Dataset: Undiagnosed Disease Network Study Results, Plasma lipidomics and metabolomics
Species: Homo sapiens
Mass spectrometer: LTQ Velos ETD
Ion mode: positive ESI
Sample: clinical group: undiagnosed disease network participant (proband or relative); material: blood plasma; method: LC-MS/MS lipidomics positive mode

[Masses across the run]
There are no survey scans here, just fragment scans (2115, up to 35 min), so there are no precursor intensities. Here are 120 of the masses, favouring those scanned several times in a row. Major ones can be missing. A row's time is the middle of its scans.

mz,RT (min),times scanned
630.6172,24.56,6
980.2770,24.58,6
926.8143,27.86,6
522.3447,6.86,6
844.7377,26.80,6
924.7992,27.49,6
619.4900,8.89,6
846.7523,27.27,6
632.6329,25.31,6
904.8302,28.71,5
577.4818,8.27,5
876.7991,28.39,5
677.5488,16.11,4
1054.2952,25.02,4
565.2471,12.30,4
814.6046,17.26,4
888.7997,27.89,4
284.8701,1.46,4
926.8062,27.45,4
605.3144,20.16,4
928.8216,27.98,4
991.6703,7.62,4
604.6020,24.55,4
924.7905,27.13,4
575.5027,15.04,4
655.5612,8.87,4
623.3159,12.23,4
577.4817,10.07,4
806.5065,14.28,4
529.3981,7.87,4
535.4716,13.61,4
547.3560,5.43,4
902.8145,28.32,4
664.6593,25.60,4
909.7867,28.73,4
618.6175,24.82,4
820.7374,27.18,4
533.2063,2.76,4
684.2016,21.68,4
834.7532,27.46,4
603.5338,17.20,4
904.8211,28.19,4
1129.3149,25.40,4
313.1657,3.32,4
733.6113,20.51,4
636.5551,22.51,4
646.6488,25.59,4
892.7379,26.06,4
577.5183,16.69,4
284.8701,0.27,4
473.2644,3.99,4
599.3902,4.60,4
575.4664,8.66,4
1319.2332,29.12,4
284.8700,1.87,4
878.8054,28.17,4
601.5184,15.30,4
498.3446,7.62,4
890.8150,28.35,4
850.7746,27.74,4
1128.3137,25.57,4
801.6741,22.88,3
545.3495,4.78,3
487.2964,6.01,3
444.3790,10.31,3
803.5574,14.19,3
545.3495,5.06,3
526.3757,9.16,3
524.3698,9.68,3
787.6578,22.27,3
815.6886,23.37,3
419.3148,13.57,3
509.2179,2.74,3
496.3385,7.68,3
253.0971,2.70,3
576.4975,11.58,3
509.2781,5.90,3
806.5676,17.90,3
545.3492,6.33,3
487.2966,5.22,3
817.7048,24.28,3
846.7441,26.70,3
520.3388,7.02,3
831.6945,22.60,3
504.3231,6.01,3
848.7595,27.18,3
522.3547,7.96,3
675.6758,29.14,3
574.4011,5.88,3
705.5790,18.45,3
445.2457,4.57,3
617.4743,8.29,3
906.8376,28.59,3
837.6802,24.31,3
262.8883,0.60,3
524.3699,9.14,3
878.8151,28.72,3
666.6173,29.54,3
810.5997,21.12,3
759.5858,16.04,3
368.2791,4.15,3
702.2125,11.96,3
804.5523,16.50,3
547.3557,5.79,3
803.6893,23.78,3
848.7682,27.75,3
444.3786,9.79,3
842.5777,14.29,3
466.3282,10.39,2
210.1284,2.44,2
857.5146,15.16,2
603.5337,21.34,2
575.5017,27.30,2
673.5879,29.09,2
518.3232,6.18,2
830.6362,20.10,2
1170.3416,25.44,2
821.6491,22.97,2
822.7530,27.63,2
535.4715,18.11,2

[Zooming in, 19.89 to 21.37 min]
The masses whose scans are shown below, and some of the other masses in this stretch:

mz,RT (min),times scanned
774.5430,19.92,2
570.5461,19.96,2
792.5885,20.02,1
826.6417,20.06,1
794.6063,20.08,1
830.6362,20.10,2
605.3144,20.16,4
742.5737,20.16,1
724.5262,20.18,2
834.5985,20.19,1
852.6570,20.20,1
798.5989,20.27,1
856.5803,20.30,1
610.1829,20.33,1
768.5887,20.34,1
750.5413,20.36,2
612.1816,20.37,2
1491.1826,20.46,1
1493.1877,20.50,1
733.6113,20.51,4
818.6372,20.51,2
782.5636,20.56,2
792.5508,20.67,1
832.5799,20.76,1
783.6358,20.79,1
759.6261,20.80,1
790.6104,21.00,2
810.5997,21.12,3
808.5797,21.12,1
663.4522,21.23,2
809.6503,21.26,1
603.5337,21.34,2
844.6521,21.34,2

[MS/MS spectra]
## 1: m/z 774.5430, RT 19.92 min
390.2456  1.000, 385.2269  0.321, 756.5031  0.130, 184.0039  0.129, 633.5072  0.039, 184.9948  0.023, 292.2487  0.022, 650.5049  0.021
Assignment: Ion formula C45H77NO7P+; adduct and structure open. A better scan would help confirm this.

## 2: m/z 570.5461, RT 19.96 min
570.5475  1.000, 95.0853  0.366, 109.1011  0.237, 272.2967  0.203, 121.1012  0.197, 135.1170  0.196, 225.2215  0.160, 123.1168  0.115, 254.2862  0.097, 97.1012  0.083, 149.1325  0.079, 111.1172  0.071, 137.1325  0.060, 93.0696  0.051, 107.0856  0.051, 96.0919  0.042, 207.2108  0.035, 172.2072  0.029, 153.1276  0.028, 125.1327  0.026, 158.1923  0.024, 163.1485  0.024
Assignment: Fragments with one fitting formula: 163.1485 C12H19+, 153.1276 C10H17O+, 149.1325 C11H17+, 137.1325 C10H17+, 135.1170 C10H15+, 125.1327 C9H17+, 123.1168 C9H15+, 121.1012 C9H13+, 111.1172 C8H15+, 109.1011 C8H13+, 107.0856 C8H11+, 97.1012 C7H13+, 95.0853 C7H11+, 93.0696 C7H9+.

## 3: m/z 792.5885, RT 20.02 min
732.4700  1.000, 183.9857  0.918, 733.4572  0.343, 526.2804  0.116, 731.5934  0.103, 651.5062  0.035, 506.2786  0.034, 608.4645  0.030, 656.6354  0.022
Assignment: Tentative composition C46H83NO7P+. A better scan would help confirm this. Some main peaks are unassigned, so the spectrum may be mixed.

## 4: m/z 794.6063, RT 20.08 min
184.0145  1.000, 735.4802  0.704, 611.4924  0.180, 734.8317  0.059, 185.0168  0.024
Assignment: Tentative composition C46H85NO7P+. A better scan would help confirm this.

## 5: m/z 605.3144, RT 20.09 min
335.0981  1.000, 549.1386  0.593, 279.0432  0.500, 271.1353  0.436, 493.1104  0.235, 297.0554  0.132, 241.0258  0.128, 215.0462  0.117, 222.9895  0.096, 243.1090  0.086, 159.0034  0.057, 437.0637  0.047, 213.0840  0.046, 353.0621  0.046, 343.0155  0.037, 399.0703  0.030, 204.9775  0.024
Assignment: Ion formula C33H51O6P2+; adduct and structure open. A better scan would help confirm this.

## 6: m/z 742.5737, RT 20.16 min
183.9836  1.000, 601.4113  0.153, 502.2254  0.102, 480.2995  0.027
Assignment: Tentative composition C42H81NO7P+. A better scan would help confirm this. Some main peaks are unassigned, so the spectrum may be mixed.

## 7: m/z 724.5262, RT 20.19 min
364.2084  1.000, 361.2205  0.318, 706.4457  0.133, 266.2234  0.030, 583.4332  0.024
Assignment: Tentative composition C41H75NO7P+. A better scan would help confirm this.

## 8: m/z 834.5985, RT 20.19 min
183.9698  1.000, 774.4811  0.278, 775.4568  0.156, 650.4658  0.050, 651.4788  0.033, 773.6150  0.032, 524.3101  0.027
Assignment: Tentative composition C48H85NO8P+. Some main peaks are unassigned, so the spectrum may be mixed.

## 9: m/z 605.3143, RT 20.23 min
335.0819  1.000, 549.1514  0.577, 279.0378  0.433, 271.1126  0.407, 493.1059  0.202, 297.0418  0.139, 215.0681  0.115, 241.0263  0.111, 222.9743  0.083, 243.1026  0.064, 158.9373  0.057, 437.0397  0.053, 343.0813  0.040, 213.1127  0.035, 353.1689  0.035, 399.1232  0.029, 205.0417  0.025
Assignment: Ion formula C33H51O6P2+; adduct and structure open. A better scan would help confirm this.

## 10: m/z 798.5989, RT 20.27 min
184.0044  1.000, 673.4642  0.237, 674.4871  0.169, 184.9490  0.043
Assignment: Ion formula C45H85NO8P+; adduct and structure open. A better scan would help confirm this.

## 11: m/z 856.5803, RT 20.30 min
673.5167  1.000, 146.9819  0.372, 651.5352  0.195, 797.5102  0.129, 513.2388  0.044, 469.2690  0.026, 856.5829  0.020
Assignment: A weak lead: PC 40:6, C48H84NO8P, [M+Na]+. Confidence 0.61.
Assigned peaks:
856.5829 C48H84NNaO8P+ (precursor)
797.5102 C45H75NaO8P+ (C3H9N lost)
651.5352 C43H71O4+
513.2388 C27H39NaO6P+
146.9819 C2H5NaO4P+

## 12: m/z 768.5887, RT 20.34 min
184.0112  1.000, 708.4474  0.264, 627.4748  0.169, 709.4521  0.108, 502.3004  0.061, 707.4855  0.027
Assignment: Tentative composition C44H83NO7P+. A better scan would help confirm this. Some main peaks are unassigned, so the spectrum may be mixed.

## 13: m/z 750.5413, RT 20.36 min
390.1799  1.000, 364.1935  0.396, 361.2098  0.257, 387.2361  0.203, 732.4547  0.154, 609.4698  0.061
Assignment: Likely the lipid PE 38:4 (C43H78NO8P, [M+H-H2O]+).

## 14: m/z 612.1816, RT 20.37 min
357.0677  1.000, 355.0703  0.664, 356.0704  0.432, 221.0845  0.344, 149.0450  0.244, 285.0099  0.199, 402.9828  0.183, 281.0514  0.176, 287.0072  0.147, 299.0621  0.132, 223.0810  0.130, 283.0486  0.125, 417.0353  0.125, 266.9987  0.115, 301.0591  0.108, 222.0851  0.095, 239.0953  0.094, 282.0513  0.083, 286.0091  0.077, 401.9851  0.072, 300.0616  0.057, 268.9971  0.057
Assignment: Fragments with one fitting formula: 149.0450 C5H9O5+.

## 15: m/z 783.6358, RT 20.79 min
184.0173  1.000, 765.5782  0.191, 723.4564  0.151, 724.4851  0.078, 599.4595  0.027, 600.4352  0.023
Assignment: Ion formula C45H88N2O6P+; adduct and structure open. A better scan would help confirm this.

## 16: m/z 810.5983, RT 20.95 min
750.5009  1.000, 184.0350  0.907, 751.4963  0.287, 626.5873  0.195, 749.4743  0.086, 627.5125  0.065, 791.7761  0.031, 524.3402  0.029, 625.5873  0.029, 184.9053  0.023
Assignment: Tentative composition C46H85NO8P+. A better scan would help confirm this. Some main peaks are unassigned, so the spectrum may be mixed.

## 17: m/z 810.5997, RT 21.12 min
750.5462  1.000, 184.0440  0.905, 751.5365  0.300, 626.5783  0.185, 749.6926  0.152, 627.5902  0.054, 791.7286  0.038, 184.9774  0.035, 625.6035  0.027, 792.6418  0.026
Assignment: Likely formula C46H84NO8P ([M+H]+, ion C46H85NO8P+). A better scan would help confirm this. Confidence 0.92.
Assigned peaks:
750.5462 C43H77NO7P+ (C3H8O lost)

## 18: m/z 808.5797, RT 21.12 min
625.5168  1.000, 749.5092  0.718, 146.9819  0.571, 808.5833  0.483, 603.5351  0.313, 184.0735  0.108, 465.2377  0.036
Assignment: Tentative composition C44H84NNaO8P+. Confidence 0.64.
Assigned peaks:
808.5833 C44H84NNaO8P+ (precursor)
749.5092 C41H75NaO8P+ (C3H9N lost)
603.5351 C39H71O4+
146.9819 C2H5NaO4P+

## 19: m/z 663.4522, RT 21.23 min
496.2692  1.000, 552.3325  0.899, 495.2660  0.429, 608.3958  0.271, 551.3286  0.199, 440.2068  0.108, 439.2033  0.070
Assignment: Likely Tris(2,4-di-tert-butylphenyl)phosphate, CC(C)(C)c1ccc(OP(=O)(Oc2ccc(C(C)(C)C)cc2C(C)(C)C)Oc2ccc(C(C)(C)C)cc2C(C)(C)C)c(C(C)(C)C)c1 (C42H63O4P, [M+H]+).

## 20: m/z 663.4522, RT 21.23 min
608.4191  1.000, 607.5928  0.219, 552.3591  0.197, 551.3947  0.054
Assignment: Ion formula C42H64O4P+; adduct and structure open. A better scan would help confirm this.

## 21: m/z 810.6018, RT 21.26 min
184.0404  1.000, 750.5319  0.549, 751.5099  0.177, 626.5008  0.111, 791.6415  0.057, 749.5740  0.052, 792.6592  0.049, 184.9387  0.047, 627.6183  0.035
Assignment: Likely formula C46H84NO8P ([M+H]+, ion C46H85NO8P+). Confidence 0.87. Likely class: Glycerophospholipids. A better scan would help confirm this.
Assigned peaks:
184.0404 C11H6NO2+

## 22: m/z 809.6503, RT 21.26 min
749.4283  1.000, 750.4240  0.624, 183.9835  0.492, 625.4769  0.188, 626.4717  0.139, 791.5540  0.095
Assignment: Tentative composition C47H90N2O6P+. A better scan would help confirm this. Some main peaks are unassigned, so the spectrum may be mixed.

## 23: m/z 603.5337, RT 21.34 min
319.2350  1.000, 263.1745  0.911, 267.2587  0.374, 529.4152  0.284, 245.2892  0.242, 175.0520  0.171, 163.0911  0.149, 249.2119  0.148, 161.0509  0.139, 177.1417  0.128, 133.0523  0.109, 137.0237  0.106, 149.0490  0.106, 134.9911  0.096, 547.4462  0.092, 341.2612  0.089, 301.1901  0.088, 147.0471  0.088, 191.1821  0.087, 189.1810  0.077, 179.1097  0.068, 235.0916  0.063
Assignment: Tentative composition C39H71O4+. Some main peaks are unassigned, so the spectrum may be mixed.

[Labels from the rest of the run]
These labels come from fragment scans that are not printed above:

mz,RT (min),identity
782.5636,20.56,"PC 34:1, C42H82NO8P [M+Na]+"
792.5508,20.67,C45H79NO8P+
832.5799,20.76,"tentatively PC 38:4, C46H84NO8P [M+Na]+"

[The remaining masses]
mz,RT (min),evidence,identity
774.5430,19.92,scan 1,probably C45H77NO7P+
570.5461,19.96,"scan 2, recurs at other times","unknown (perhaps background, or a peak's tail)"
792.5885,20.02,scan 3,tentatively C46H83NO7P+ (the spectrum may be mixed)
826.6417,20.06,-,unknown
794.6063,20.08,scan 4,tentatively C46H85NO7P+
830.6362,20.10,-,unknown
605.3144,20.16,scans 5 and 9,probably C33H51O6P2+
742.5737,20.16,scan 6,tentatively C42H81NO7P+ (the spectrum may be mixed)
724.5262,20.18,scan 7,tentatively C41H75NO7P+
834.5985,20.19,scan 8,tentatively C48H85NO8P+ (the spectrum may be mixed)
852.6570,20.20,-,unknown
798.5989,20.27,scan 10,probably C45H85NO8P+
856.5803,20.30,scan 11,"tentatively PC 40:6, C48H84NO8P [M+Na]+"
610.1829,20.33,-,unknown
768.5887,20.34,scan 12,tentatively C44H83NO7P+ (the spectrum may be mixed)
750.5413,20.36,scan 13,"likely PE 38:4, C43H78NO8P [M+H-H2O]+"
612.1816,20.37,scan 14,unknown
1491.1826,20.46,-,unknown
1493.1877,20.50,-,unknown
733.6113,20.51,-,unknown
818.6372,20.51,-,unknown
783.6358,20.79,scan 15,probably C45H88N2O6P+
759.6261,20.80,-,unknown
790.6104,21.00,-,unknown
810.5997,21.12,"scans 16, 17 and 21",probably C46H84NO8P [M+H]+
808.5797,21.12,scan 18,tentatively C44H84NNaO8P+
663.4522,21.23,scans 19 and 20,"likely Tris(2,4-di-tert-butylphenyl)phosphate, C42H63O4P [M+H]+, usually a lab contaminant"
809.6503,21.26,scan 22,tentatively C47H90N2O6P+ (the spectrum may be mixed)
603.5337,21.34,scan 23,tentatively C39H71O4+ (the spectrum may be mixed)
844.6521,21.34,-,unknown